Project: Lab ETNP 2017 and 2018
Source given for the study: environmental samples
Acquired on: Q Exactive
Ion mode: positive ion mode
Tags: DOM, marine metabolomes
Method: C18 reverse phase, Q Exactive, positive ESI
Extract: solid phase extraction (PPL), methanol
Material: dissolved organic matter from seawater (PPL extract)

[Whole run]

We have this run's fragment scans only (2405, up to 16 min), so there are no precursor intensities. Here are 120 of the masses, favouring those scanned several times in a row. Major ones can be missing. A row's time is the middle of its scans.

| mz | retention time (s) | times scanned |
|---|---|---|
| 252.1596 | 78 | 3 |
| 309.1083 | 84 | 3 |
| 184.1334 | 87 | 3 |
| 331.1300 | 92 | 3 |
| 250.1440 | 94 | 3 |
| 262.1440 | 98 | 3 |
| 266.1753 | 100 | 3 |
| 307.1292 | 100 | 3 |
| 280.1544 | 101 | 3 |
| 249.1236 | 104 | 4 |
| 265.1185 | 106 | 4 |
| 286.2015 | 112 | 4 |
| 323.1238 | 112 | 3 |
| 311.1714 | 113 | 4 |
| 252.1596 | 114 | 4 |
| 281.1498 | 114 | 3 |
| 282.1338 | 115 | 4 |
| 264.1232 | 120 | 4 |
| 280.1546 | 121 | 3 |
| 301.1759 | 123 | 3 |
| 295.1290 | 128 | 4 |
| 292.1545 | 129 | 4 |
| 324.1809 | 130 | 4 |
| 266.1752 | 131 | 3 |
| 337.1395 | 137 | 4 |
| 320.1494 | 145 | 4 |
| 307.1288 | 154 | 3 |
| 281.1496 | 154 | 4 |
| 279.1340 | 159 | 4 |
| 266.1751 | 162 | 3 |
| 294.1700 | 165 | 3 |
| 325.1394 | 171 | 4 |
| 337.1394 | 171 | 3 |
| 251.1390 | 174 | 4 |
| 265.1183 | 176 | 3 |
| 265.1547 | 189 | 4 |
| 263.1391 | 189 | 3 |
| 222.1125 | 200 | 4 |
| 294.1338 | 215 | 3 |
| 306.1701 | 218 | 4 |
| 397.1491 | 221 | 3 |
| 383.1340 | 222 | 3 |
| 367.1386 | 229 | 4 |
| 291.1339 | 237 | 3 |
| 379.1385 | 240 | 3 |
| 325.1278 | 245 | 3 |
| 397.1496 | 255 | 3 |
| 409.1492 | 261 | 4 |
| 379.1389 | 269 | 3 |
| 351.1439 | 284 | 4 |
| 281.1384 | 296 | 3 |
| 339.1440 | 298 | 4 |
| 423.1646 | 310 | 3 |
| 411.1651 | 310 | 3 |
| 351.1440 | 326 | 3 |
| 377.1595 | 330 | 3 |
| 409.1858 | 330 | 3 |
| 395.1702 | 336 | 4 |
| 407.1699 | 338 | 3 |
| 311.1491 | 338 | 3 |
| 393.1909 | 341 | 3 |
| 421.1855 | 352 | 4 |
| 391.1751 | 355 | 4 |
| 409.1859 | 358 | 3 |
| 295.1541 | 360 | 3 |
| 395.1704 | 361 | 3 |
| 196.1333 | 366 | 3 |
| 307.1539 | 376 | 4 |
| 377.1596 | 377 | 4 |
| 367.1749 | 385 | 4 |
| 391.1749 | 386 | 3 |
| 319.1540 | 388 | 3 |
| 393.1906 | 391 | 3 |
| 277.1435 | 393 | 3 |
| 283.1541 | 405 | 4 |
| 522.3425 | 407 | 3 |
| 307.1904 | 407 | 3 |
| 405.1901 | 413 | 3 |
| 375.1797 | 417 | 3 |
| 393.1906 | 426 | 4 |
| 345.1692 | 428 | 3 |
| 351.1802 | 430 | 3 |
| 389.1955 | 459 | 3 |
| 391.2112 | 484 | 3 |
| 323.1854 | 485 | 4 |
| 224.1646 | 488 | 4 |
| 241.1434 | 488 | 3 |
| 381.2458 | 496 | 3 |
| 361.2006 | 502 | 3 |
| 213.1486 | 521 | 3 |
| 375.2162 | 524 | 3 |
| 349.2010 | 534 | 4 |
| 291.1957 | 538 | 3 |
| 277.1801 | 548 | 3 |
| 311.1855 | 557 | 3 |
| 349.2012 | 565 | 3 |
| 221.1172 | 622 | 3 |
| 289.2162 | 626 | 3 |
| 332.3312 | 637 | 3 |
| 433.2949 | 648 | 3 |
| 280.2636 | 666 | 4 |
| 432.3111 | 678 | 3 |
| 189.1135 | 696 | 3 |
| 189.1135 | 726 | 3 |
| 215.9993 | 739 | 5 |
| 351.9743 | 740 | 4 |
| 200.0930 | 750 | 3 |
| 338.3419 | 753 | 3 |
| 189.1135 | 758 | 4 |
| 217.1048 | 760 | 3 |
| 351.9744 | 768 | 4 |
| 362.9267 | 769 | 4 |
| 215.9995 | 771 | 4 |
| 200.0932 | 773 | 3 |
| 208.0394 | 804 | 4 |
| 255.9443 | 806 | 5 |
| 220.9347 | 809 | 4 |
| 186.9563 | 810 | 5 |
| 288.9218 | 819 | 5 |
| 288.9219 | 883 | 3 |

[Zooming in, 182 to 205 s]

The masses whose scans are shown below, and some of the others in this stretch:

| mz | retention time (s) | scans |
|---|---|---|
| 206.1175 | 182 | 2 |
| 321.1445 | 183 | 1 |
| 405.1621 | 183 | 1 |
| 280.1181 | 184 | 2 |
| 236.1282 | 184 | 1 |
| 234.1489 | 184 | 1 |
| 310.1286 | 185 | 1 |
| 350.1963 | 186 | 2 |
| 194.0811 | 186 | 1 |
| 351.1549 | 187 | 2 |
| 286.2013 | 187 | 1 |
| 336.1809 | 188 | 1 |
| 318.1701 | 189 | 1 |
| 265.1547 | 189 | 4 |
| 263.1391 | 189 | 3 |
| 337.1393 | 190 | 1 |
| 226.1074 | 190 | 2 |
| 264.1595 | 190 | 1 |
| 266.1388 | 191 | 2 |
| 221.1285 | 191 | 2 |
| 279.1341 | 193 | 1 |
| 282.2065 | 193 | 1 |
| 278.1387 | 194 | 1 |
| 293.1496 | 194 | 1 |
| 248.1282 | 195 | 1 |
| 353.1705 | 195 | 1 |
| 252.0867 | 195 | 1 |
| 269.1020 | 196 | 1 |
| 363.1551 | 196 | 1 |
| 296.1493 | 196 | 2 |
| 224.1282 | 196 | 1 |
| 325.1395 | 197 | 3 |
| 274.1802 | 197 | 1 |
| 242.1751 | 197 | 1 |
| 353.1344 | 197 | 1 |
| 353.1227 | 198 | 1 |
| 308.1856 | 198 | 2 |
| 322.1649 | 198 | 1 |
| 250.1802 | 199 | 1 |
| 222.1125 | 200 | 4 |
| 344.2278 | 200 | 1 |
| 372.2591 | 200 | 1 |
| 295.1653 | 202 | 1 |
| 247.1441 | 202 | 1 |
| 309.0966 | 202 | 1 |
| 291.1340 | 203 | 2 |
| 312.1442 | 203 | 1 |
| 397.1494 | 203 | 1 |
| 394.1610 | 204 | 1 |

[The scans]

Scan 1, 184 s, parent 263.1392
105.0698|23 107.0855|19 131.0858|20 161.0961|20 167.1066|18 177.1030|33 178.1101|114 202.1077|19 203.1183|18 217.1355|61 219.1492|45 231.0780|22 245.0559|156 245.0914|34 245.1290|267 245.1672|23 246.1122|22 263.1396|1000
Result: The ion is C14H19N2O3+.
Assigned peaks: 105.0698 C8H9+; 107.0855 C8H11+; 131.0858 C10H11+; 161.0961 C11H13O+; 167.1066 C10H15O2+; 177.1030 C10H13N2O+; 178.1101 C10H14N2O+•; 203.1183 C12H15N2O+; 219.1492 C13H19N2O+; 245.1290 C14H17N2O2+; 246.1122 C14H16NO3+; 263.1396 precursor

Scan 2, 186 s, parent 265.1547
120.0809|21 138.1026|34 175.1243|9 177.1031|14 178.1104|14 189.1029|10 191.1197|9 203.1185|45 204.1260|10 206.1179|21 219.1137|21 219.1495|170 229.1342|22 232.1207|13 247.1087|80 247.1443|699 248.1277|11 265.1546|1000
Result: Likely formula C14H20N2O3 ([M+H]+, ion C14H21N2O3+).
Assigned peaks: 203.1185 C12H15N2O+; 219.1495 C13H19N2O+; 247.1443 C14H19N2O2+; 265.1546 precursor

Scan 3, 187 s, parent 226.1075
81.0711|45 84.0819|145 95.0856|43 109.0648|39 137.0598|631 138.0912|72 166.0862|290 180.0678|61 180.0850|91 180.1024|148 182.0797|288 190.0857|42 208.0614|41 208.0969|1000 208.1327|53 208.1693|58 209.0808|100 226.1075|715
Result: The ion is C11H16NO4+.
Assigned peaks: 95.0856 C7H11+; 137.0598 C8H9O2+; 138.0912 C8H12NO+; 166.0862 C9H12NO2+; 180.1024 C10H14NO2+; 190.0857 C11H12NO2+; 208.0969 C11H14NO3+; 209.0808 C11H13O4+; 226.1075 precursor

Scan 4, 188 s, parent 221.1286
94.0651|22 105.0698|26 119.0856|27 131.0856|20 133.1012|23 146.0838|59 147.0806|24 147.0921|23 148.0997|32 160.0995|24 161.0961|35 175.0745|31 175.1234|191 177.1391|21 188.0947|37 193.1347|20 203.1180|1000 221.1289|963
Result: Likely formula C12H16N2O2 ([M+H]+, ion C12H17N2O2+).
Assigned peaks: 175.1234 C11H15N2+; 203.1180 C12H15N2O+; 221.1289 precursor

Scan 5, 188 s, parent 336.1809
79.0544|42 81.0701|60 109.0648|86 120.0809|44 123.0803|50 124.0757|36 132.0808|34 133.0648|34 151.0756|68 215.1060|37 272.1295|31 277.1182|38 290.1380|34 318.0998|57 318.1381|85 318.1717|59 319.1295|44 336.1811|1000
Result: Tentative composition C18H26NO5+. A better scan would help confirm this.
Assigned peaks: 79.0544 C6H7+; 81.0701 C6H9+; 109.0648 C7H9O+; 120.0809 C8H10N+; 123.0803 C8H11O+; 124.0757 C7H10NO+; 132.0808 C9H10N+; 133.0648 C9H9O+; 151.0756 C9H11O2+; 215.1060 C14H15O2+; 290.1380 C16H20NO4+; 336.1811 precursor

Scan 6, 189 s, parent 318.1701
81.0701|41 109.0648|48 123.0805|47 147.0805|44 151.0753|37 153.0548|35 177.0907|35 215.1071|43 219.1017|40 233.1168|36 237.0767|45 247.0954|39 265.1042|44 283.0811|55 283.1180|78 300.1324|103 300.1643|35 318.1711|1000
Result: Tentative composition C18H24NO4+. This ion alone may not settle the call.
Assigned peaks: 81.0701 C6H9+; 109.0648 C7H9O+; 123.0805 C8H11O+; 147.0805 C10H11O+; 151.0753 C9H11O2+; 153.0548 C8H9O3+; 177.0907 C11H13O2+; 215.1071 C14H15O2+; 219.1017 C13H15O3+; 233.1168 C14H17O3+; 318.1711 precursor

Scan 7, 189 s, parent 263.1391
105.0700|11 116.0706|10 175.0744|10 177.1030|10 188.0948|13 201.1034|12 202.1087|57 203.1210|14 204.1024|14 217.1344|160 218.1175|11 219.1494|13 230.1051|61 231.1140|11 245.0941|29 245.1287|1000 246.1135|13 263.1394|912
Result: The ion is C14H19N2O3+.
Assigned peaks: 217.1344 C13H17N2O+; 245.1287 C14H17N2O2+; 263.1394 precursor

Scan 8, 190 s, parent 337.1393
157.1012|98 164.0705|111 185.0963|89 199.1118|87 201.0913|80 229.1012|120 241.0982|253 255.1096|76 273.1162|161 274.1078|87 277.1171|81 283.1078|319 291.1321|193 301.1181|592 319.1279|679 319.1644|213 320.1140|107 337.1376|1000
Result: Neutral losses: NH3 to 320.1140, H2O to 319.1279, 2 H2O to 301.1181, 3 H2O to 283.1078. Low-mass fragments fit 157.1012 C12H13+.

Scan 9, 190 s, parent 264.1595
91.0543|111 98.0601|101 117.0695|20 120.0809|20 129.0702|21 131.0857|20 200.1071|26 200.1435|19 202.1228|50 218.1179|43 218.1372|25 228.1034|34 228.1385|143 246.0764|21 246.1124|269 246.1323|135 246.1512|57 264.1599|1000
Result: Likely formula C15H21NO3 ([M+H]+, ion C15H22NO3+).

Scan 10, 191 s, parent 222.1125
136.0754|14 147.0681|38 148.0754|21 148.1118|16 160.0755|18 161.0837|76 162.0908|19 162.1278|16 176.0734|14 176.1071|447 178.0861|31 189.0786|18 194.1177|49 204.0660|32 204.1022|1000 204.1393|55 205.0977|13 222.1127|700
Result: The ion is C12H16NO3+.
Assigned peaks: 176.1071 C11H14NO+; 194.1177 C11H16NO2+; 204.1022 C12H14NO2+; 222.1127 precursor

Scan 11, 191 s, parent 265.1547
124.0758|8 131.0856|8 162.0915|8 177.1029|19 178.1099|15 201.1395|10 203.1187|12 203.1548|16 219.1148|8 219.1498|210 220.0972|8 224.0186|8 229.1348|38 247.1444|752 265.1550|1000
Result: The ion is C14H21N2O3+.
Assigned peaks: 219.1498 C13H19N2O+; 247.1444 C14H19N2O2+; 265.1550 precursor

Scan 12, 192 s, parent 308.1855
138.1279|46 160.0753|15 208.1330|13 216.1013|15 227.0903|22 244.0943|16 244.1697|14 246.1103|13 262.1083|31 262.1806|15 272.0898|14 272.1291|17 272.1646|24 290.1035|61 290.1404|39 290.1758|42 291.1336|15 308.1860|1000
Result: The ion is C17H26NO4+. A better scan would help confirm this.

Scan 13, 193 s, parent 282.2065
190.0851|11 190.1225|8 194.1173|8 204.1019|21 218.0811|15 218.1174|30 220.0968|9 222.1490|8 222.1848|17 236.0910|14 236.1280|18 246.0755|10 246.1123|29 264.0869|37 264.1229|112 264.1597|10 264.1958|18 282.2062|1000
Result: Tentative composition C16H28NO3+. This spectrum alone may not be enough to confirm it.

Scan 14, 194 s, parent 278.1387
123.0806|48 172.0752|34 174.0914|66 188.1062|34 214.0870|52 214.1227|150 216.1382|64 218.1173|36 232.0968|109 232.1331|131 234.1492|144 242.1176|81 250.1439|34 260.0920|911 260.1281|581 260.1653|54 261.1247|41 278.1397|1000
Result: Likely formula C15H19NO4 ([M+H]+, ion C15H20NO4+).
Assigned peaks: 123.0806 C8H11O+; 174.0914 C11H12NO+; 214.0870 C13H12NO2+; 214.1227 C14H16NO+; 216.1382 C14H18NO+; 218.1173 C13H16NO2+; 232.0968 C13H14NO3+; 232.1331 C14H18NO2+; 234.1492 C14H20NO2+; 242.1176 C15H16NO2+; 260.1281 C15H18NO3+; 278.1397 precursor

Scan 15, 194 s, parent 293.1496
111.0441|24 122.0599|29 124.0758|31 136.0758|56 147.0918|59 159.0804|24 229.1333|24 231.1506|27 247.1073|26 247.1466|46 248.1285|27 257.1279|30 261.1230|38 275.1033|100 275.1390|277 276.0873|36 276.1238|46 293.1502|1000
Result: The ion is C15H21N2O4+.
Assigned peaks: 111.0441 C6H7O2+; 122.0599 C7H8NO+; 124.0758 C7H10NO+; 136.0758 C8H10NO+; 147.0918 C9H11N2+; 159.0804 C11H11O+; 229.1333 C14H17N2O+; 247.1073 C13H15N2O3+; 248.1285 C14H18NO3+; 257.1279 C15H17N2O2+; 261.1230 C14H17N2O3+; 275.1390 C15H19N2O3+; 276.1238 C15H18NO4+; 293.1502 precursor

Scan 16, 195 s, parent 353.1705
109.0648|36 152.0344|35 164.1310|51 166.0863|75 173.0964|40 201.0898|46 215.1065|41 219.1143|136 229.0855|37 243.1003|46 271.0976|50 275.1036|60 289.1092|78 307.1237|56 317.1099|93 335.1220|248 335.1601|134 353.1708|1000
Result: Tentative composition C17H25N2O6+. A better scan would help confirm this.

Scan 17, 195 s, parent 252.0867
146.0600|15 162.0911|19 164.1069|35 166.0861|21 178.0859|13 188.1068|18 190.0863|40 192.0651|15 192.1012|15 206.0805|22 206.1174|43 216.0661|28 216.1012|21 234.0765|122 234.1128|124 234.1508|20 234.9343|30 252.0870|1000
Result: Neutral losses: H2O to 234.0765, 2 H2O to 216.0661, CH2O2 to 206.0805, C3H2O3 to 166.0861. Low-mass fragments fit 164.1069 C10H14NO+, 162.0911 C10H12NO+.

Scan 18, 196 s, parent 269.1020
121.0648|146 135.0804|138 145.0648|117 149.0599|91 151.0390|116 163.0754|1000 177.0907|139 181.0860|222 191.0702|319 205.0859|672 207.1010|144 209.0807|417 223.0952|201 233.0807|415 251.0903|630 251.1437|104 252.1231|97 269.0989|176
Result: Likely formula C13H16O6 ([M+H]+, ion C13H17O6+).
Assigned peaks: 121.0648 C8H9O+; 135.0804 C9H11O+; 145.0648 C10H9O+; 149.0599 C9H9O2+; 151.0390 C8H7O3+; 163.0754 C10H11O2+; 177.0907 C11H13O2+; 181.0860 C10H13O3+; 191.0702 C11H11O3+; 205.0859 C12H13O3+; 207.1010 C12H15O3+; 209.0807 C11H13O4+; 233.0807 C13H13O4+; 269.0989 precursor

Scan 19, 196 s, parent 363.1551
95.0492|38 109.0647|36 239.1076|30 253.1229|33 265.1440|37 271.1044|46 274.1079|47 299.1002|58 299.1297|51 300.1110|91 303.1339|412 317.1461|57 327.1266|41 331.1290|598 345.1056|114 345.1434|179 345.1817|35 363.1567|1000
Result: Likely formula C18H22N2O6 ([M+H]+, ion C18H23N2O6+).
Assigned peaks: 95.0492 C6H7O+; 109.0647 C7H9O+; 239.1076 C16H15O2+; 253.1229 C17H17O2+; 265.1440 C15H21O4+; 274.1079 C15H16NO4+; 300.1110 C16H16N2O4+•; 303.1339 C16H19N2O4+; 331.1290 C17H19N2O5+; 363.1567 precursor

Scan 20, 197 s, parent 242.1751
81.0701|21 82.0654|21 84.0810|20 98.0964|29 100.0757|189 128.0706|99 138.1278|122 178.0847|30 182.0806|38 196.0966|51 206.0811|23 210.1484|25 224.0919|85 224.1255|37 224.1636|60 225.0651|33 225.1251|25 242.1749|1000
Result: Likely formula C13H23NO3 ([M+H]+, ion C13H24NO3+).
Assigned peaks: 81.0701 C6H9+; 82.0654 C5H8N+; 84.0810 C5H10N+; 98.0964 C6H12N+; 100.0757 C5H10NO+; 128.0706 C6H10NO2+; 138.1278 C9H16N+; 210.1484 C12H20NO2+; 242.1749 precursor

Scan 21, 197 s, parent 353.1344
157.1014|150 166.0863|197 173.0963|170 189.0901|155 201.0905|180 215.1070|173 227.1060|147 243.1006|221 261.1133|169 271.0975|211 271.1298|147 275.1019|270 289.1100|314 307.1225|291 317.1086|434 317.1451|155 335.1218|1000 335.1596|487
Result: Tentative composition C16H21N2O7+. A better scan would help confirm this.

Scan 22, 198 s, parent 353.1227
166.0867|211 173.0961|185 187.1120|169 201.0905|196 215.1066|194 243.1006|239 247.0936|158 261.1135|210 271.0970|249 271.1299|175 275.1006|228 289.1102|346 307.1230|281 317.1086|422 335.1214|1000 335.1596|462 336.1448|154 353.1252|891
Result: Tentative composition C17H21O8+.

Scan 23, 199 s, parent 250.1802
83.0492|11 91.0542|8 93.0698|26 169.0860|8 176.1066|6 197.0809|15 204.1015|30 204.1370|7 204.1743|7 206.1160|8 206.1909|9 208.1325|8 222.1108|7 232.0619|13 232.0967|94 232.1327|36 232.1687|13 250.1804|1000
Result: Tentative composition C15H24NO2+.

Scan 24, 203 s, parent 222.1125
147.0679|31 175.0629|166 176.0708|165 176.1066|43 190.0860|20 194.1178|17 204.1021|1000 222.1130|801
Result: Likely formula C12H15NO3 ([M+H]+, ion C12H16NO3+).
Assigned peaks: 175.0629 C10H9NO2+•; 176.0708 C10H10NO2+; 176.1066 C11H14NO+; 204.1021 C12H14NO2+; 222.1130 precursor

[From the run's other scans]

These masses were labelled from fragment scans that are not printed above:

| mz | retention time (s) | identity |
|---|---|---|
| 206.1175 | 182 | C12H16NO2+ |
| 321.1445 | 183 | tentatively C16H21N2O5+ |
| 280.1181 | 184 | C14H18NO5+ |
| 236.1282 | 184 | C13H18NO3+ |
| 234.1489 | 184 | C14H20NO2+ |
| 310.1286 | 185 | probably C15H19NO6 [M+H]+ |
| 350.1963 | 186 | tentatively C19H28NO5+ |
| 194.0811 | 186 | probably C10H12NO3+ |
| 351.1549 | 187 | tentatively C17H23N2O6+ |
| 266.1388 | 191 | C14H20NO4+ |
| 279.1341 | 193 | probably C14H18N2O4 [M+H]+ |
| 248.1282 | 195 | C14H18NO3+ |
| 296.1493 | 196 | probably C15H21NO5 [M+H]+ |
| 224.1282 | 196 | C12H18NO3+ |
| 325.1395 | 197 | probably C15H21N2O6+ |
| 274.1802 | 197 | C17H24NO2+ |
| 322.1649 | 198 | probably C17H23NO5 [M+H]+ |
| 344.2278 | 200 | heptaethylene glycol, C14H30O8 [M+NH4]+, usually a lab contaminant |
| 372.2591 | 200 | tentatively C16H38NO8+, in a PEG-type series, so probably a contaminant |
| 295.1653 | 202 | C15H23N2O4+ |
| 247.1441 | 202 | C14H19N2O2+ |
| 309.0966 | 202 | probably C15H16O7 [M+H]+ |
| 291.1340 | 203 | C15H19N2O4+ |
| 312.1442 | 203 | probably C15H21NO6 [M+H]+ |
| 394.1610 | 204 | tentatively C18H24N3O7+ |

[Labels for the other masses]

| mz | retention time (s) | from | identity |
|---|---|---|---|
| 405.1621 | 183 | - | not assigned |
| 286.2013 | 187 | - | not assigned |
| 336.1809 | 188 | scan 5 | tentatively C18H26NO5+ |
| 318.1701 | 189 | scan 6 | tentatively C18H24NO4+ |
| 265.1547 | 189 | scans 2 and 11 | probably C14H20N2O3 [M+H]+ |
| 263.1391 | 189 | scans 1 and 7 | C14H19N2O3+ |
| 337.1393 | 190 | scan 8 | not assigned |
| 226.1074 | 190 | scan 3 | C11H16NO4+ |
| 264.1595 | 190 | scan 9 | probably C15H21NO3 [M+H]+ |
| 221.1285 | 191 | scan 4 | probably C12H16N2O2 [M+H]+ |
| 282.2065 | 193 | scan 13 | tentatively C16H28NO3+ |
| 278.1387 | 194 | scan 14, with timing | probably [M+H-H2O]+ of the molecule that gives 296.1493 (C15H21NO5) |
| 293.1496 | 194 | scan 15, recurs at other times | C15H21N2O4+ (perhaps background, or a peak's tail) |
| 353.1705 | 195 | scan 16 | tentatively C17H25N2O6+ |
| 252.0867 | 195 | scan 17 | not assigned |
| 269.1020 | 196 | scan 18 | probably C13H16O6 [M+H]+ |
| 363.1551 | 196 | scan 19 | probably C18H22N2O6 [M+H]+ |
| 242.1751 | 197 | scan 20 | probably C13H23NO3 [M+H]+ |
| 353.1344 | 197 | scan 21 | tentatively C16H21N2O7+ |
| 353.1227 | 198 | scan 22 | tentatively C17H21O8+ |
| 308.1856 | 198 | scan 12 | probably C17H26NO4+ |
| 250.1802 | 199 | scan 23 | tentatively C15H24NO2+ |
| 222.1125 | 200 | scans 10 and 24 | probably C12H15NO3 [M+H]+ |
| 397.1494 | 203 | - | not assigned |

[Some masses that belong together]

- At 196 s, 2 masses probably come from one molecule, C15H21NO5: 296.1493 [M+H]+ and 278.1387 [M+H-H2O]+.